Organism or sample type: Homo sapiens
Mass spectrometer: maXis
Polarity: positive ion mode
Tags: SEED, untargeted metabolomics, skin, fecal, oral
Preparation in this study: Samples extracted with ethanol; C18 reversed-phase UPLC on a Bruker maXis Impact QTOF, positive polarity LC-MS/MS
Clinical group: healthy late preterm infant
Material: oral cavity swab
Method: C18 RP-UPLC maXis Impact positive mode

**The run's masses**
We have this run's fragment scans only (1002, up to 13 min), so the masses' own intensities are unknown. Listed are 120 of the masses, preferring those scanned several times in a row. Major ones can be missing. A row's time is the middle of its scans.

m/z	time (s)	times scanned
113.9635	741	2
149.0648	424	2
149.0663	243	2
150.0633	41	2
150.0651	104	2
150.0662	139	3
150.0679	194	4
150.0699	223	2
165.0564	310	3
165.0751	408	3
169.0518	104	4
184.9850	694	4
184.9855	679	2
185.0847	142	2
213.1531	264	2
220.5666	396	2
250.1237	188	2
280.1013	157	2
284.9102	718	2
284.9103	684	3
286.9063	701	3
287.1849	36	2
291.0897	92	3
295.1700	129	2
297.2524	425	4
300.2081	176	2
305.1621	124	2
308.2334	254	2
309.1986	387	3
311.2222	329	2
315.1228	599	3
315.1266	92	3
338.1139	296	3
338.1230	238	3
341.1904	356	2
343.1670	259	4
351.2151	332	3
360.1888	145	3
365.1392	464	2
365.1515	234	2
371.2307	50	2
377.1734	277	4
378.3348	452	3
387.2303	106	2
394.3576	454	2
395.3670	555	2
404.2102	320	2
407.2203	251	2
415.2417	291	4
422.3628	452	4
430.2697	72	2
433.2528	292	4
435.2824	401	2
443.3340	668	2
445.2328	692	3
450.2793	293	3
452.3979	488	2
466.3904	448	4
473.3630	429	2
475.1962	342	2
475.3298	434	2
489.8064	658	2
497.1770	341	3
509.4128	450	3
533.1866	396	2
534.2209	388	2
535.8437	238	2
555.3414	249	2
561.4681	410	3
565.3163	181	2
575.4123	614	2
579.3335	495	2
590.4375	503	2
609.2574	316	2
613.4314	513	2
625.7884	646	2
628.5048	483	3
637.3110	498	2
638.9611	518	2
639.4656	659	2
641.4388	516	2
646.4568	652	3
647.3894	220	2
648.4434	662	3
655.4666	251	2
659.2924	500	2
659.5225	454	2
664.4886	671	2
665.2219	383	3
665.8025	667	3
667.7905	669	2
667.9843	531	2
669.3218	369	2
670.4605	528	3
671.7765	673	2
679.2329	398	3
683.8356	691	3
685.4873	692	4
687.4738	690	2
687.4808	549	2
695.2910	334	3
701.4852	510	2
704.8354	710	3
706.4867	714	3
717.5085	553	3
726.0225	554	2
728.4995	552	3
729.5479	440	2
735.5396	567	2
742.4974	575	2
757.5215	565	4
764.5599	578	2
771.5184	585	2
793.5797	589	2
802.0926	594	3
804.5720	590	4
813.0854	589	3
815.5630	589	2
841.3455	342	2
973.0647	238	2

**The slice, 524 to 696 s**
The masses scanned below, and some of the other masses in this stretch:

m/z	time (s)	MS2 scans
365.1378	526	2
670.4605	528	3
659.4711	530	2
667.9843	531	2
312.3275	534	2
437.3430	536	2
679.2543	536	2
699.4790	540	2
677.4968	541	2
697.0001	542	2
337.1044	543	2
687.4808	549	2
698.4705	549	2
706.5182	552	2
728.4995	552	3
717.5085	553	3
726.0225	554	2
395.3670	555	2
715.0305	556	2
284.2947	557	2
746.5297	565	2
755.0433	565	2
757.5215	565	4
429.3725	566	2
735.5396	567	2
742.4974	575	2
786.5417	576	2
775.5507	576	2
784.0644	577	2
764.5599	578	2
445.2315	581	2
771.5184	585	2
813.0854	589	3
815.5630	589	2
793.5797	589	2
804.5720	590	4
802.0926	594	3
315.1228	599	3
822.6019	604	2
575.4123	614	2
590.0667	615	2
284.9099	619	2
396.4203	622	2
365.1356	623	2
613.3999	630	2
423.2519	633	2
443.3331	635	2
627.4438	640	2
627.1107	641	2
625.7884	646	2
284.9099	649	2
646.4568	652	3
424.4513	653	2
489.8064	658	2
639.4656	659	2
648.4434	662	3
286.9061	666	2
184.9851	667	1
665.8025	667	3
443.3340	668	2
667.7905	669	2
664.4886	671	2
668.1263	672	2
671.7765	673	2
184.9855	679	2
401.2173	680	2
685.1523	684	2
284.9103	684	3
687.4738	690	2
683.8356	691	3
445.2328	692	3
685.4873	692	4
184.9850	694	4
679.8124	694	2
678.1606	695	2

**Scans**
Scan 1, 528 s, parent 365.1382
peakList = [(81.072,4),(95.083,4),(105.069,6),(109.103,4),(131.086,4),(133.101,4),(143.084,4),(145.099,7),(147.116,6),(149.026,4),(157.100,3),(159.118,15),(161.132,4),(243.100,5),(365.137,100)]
Peaks explained: 159.118 C12H15+, 147.116 C11H15+. Ion formula probably C22H21O5+. (p = 0.68)

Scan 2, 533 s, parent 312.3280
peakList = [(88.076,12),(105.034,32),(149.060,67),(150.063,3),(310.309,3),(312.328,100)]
Composition C20H42NO+; not identified further. This scan alone may not settle the call.

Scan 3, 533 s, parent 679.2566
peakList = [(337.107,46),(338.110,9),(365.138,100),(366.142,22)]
Ranked ion formulas (unconfirmed): C33H43O15+, score 0.18.

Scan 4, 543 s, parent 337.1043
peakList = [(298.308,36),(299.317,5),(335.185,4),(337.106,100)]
Ion formula probably C18H18NaO5+. This scan alone may not settle the call.

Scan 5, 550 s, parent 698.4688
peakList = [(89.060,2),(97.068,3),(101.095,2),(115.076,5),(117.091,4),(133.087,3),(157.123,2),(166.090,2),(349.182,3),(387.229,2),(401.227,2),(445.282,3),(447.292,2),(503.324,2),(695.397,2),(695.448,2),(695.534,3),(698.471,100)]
Ion formula probably C38H69NO8P+. This scan alone may not settle the call. (p = 0.77)

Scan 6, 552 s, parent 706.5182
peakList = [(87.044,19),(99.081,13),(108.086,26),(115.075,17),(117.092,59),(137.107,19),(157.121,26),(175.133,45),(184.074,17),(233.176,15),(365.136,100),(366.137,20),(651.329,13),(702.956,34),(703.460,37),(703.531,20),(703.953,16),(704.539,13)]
Ion formula probably C41H73NO6P+. Another ion of the same compound would help confirm this.

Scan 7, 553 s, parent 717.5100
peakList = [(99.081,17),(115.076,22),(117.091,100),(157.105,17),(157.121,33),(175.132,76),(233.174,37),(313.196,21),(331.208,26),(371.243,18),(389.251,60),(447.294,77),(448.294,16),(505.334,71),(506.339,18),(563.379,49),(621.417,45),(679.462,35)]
Ranked ion formulas (unconfirmed): C46H69O6+, score 0.25; C38H73N2O8S+, score 0.11.

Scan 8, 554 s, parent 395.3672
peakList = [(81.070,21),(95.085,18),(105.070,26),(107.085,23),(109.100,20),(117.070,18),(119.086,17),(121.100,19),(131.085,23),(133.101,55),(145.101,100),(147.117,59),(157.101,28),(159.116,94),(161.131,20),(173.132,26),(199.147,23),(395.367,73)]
Ion formula probably C29H47+. (p = 0.88).
Possible structures (probability): Ikshusterol, CCC(CCC(C)C1CCC2C3C(O)C=C4CC(O)CCC4(C)C3CCC12C)C(C)C as [M+H-2H2O]+ (0.19); Stigmast-4-ene-3,6-diol, CCC(CCC(C)C1CCC2C3CC(O)C4=CC(O)CCC4(C)C3CCC12C)C(C)C as [M+H-2H2O]+ (0.04); CCC(CCC(C)C1CCC2C3C=CC4=CC=CCC4(C)C3CCC12C)C(C)C as [M+H]+ (0.04); not listed (0.73)

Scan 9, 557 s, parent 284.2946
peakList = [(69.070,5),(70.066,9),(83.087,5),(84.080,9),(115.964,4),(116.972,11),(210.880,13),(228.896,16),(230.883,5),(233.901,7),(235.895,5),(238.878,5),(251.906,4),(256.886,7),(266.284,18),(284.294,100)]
Neutral losses: H2O to 266.284. Ion C18H38NO+, likely [M+H]+ of C18H37NO; structure open.

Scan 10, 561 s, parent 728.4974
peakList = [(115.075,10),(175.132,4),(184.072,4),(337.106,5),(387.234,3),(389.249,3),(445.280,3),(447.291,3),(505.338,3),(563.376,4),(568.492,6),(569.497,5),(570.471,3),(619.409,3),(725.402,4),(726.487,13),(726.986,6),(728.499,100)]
Ranked ion formulas (unconfirmed): C39H70NO11+, score 0.23.

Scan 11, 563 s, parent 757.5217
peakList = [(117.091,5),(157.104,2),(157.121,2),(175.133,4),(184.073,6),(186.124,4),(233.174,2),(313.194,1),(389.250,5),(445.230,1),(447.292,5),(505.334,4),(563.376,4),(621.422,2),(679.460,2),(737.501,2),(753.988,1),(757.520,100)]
Ion formula probably C42H75N2NaO6P+. Another ion of the same compound would help confirm this. (p = 0.83)

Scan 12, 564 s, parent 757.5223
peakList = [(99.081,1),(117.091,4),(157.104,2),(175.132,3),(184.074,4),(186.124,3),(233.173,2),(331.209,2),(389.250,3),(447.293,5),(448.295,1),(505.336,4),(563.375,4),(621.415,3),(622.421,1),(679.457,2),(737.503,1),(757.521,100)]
Ion formula probably C42H75N2NaO6P+. Another ion of the same compound would help confirm this. (p = 0.85)

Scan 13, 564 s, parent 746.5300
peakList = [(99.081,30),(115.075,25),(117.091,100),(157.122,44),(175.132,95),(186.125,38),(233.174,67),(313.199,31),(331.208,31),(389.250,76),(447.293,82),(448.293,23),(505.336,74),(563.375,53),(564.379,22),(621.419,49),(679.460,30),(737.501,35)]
Ranked ion formulas (unconfirmed): C40H77NO9P+, score 0.13.

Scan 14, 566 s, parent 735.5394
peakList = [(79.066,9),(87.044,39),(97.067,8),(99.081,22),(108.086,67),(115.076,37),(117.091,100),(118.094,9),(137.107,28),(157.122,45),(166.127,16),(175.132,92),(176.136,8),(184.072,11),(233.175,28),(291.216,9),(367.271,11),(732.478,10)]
Ion formula probably C42H76N2O6P+. This scan alone may not settle the call. (p = 0.85)

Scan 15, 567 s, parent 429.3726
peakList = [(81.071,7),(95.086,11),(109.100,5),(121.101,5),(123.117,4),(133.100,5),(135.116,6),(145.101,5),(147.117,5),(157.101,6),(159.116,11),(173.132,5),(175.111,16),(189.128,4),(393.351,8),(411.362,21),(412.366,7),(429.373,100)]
Neutral losses: H2O to 411.362, 2 H2O to 393.351. [M+H]+ of C29H48O2; a weak lead is CCC(CCC(C)C1CCC2C3C(=O)C=C4CC(O)CCC4(C)C3CCC12C)C(C)C or something close to it. (p = 0.51).
Possible structures for C29H48O2 [M+H]+ (probability): CCC(CCC(C)C1CCC2C3C(=O)C=C4CC(O)CCC4(C)C3CCC12C)C(C)C (0.24); 6alpha-hydroxystigmast-4-en-3-one, CCC(CCC(C)C1CCC2C3CC(O)C4=CC(=O)CCC4(C)C3CCC12C)C(C)C (0.10); CCC(CCC(C)C1CCC2C3C(C=O)=C4CC(O)CCC4(C)C3CCC12C)C(C)C (0.05); not listed (0.61)

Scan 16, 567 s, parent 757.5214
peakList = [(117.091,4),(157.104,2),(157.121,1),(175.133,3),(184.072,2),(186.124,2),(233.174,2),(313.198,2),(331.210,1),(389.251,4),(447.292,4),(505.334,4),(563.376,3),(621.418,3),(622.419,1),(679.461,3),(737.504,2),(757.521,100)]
Ion formula probably C42H75N2NaO6P+. Another ion of the same compound would help confirm this. (p = 0.81)

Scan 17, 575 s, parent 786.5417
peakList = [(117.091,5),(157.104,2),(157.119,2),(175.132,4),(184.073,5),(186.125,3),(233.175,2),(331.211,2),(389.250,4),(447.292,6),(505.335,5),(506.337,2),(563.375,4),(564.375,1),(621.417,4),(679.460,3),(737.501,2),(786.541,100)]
Probably PC O-36:6, C44H78NO7P, as [M+Na]+. Another ion of the same compound would help confirm this. (p = 0.74)

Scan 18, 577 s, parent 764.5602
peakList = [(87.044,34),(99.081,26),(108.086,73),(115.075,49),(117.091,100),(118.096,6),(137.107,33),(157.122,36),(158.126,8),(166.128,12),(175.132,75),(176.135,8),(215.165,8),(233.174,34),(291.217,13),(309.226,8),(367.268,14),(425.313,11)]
Appears at about the same time as scan 17, and the two masses fit one molecule, C44H78NO7P, as [M+Na]+ there and [M+H]+ here. The ion is then C44H79NO7P+.

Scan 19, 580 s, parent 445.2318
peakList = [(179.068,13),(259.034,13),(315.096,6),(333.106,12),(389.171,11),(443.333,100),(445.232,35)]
Neutral losses: C4H8 to 389.171. Peaks explained: 333.106 C12H23NaO7P+, 259.034 C8H13NaO6P+, 179.068 C8H12NaO3+. Ion formula probably C20H39NaO7P+.

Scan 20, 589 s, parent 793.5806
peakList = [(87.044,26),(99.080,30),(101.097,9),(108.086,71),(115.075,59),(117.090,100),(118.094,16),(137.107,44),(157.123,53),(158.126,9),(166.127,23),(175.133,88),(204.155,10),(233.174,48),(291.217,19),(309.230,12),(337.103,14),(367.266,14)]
Small ions: 87.044 C4H7O2+.

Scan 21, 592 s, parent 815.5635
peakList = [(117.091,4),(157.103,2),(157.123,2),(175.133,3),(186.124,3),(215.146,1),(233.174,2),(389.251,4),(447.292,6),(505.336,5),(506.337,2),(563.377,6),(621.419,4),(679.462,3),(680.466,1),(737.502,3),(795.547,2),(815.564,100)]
Ion formula probably C46H81NaO8P+. Another ion of the same compound would help confirm this. (p = 0.82)

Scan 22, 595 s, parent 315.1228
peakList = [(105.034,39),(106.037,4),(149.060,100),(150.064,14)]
[M+H]+ of C18H18O5; probably Diethylene glycol dibenzoate, O=C(OCCOCCOC(=O)c1ccccc1)c1ccccc1 or a near isomer. (p = 0.89).
Possible structures for C18H18O5 [M+H]+ (probability): Diethylene glycol dibenzoate, O=C(OCCOCCOC(=O)c1ccccc1)c1ccccc1 (0.42); not listed (0.58)

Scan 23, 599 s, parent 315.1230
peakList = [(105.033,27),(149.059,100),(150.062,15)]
Assigned ions: 149.059 C9H9O2+, 105.033 C7H5O+. [M+H]+ of C18H18O5; probably Diethylene glycol dibenzoate, O=C(OCCOCCOC(=O)c1ccccc1)c1ccccc1 or a near isomer. (p = 0.89).
Possible structures for C18H18O5 [M+H]+ (probability): Diethylene glycol dibenzoate, O=C(OCCOCCOC(=O)c1ccccc1)c1ccccc1 (0.42); not listed (0.58)

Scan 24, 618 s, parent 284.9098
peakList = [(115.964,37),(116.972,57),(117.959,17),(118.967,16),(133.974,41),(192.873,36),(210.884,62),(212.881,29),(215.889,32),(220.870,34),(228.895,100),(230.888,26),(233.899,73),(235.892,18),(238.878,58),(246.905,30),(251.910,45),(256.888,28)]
Reads as inorganic or metal-containing ion. (p = 0.80)

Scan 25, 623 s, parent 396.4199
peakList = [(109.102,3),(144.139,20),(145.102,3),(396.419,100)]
[M+H]+ of C26H53NO; probably N-octadecyloctanamide, CCCCCCCCCCCCCCCCCCNC(=O)CCCCCCC or a near isomer. This scan alone may not settle the call. (p = 0.72)

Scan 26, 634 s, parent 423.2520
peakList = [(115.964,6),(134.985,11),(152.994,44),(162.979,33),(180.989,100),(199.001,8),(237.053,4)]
Tentatively dibutyl 2-dibutoxyphosphorylbutanedioate, CCCCOC(=O)CC(C(=O)OCCCC)P(=O)(OCCCC)OCCCC (C20H39O7P, [M+H]+). This scan alone may not settle the call. (p = 0.58).
Possible structures for C20H39O7P [M+H]+ (probability): dibutyl 2-dibutoxyphosphorylbutanedioate, CCCCOC(=O)CC(C(=O)OCCCC)P(=O)(OCCCC)OCCCC (0.58); not listed (0.42)

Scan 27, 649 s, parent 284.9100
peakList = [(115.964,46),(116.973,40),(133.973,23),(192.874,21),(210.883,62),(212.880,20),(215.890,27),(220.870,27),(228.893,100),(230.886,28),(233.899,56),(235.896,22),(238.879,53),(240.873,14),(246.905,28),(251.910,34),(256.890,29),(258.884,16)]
Reads as inorganic or metal-containing ion. (p = 0.80)

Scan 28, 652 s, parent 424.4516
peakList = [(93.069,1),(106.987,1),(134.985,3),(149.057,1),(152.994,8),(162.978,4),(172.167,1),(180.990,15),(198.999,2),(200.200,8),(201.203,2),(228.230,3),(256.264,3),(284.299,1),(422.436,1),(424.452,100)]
Composition C28H58NO+; not identified further. This scan alone may not settle the call.

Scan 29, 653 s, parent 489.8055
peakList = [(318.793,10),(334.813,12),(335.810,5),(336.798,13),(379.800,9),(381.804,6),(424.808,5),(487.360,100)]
Reads as inorganic or metal-containing ion. (p = 0.80)

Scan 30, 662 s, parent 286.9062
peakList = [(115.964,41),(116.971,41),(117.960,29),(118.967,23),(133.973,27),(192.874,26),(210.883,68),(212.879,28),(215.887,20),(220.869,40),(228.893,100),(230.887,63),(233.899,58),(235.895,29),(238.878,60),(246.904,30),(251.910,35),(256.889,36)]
Reads as inorganic or metal-containing ion. (p = 0.80)

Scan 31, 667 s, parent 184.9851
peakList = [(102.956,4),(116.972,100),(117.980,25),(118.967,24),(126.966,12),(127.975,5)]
Reads as inorganic or metal-containing ion. (p = 0.80)

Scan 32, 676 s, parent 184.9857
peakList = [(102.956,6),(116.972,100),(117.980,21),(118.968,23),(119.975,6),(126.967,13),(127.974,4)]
Reads as inorganic or metal-containing ion. (p = 0.80)

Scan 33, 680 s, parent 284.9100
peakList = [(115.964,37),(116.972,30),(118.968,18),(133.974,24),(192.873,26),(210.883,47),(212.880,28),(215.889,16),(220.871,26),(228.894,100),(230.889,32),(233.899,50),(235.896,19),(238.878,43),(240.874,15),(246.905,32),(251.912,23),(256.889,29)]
Reads as inorganic or metal-containing ion. (p = 0.80)

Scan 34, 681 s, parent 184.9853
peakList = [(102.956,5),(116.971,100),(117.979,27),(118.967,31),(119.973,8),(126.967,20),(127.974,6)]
Reads as inorganic or metal-containing ion. (p = 0.80)

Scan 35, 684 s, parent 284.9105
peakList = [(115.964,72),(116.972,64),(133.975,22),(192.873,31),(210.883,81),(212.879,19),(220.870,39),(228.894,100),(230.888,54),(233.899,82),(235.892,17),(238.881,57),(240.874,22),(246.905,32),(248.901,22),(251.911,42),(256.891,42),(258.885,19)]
Reads as inorganic or metal-containing ion. (p = 0.80)

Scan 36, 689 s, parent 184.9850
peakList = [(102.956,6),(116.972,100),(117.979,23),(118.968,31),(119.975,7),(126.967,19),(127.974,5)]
Reads as inorganic or metal-containing ion. (p = 0.80)

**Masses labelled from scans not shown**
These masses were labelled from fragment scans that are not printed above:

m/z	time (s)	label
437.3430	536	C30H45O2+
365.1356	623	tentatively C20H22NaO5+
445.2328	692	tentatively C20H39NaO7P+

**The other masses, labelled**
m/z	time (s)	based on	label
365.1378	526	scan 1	tentatively C22H21O5+
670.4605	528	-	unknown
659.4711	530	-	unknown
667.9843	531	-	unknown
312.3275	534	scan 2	probably C20H42NO+
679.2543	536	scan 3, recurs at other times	unknown (perhaps background, or a peak's tail)
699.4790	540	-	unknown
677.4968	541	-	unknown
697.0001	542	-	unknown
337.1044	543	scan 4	tentatively C18H18NaO5+
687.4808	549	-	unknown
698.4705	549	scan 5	tentatively C38H69NO8P+
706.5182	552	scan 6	tentatively C41H73NO6P+
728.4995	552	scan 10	unknown
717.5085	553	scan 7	unknown
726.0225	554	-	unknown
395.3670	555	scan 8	tentatively C29H47+
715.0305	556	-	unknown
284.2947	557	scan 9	probably C18H37NO [M+H]+
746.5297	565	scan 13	unknown
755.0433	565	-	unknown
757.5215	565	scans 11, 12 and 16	tentatively C42H75N2NaO6P+
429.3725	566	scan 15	tentatively CCC(CCC(C)C1CCC2C3C(=O)C=C4CC(O)CCC4(C)C3CCC12C)C(C)C or an isomer, C29H48O2 [M+H]+
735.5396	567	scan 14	tentatively C42H76N2O6P+
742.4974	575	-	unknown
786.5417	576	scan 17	likely PC O-36:6, C44H78NO7P [M+Na]+
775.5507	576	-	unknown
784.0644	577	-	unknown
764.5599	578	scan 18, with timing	probably [M+H]+ of the molecule that gives 786.5417 (likely PC O-36:6)
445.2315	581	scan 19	tentatively C20H39NaO7P+
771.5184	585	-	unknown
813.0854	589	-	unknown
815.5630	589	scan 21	tentatively C46H81NaO8P+
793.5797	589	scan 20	unknown
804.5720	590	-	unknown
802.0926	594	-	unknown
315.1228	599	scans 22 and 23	likely Diethylene glycol dibenzoate or an isomer, C18H18O5 [M+H]+, usually a lab contaminant
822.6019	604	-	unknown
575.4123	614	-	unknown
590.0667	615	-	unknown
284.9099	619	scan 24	probably an inorganic or metal-containing ion
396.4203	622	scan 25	likely N-octadecyloctanamide or an isomer, C26H53NO [M+H]+
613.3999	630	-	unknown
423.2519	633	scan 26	tentatively dibutyl 2-dibutoxyphosphorylbutanedioate, C20H39O7P [M+H]+, usually a lab contaminant
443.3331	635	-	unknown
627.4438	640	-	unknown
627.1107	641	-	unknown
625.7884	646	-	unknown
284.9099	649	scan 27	probably an inorganic or metal-containing ion
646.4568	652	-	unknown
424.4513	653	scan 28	probably C28H58NO+
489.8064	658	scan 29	probably an inorganic or metal-containing ion
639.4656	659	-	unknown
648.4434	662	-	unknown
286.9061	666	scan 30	probably an inorganic or metal-containing ion
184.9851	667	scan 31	probably an inorganic or metal-containing ion
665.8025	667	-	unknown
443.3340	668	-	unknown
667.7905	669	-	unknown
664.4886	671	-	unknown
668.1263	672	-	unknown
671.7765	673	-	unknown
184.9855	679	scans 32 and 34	probably an inorganic or metal-containing ion
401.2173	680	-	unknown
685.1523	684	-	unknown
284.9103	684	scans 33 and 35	probably an inorganic or metal-containing ion
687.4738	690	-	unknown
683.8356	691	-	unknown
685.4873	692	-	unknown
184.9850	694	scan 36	probably an inorganic or metal-containing ion
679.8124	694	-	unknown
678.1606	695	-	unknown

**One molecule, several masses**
- At 576 s, 2 masses probably come from one molecule, likely PC O-36:6 (C44H78NO7P): 786.5417 [M+Na]+ and 764.5599 [M+H]+.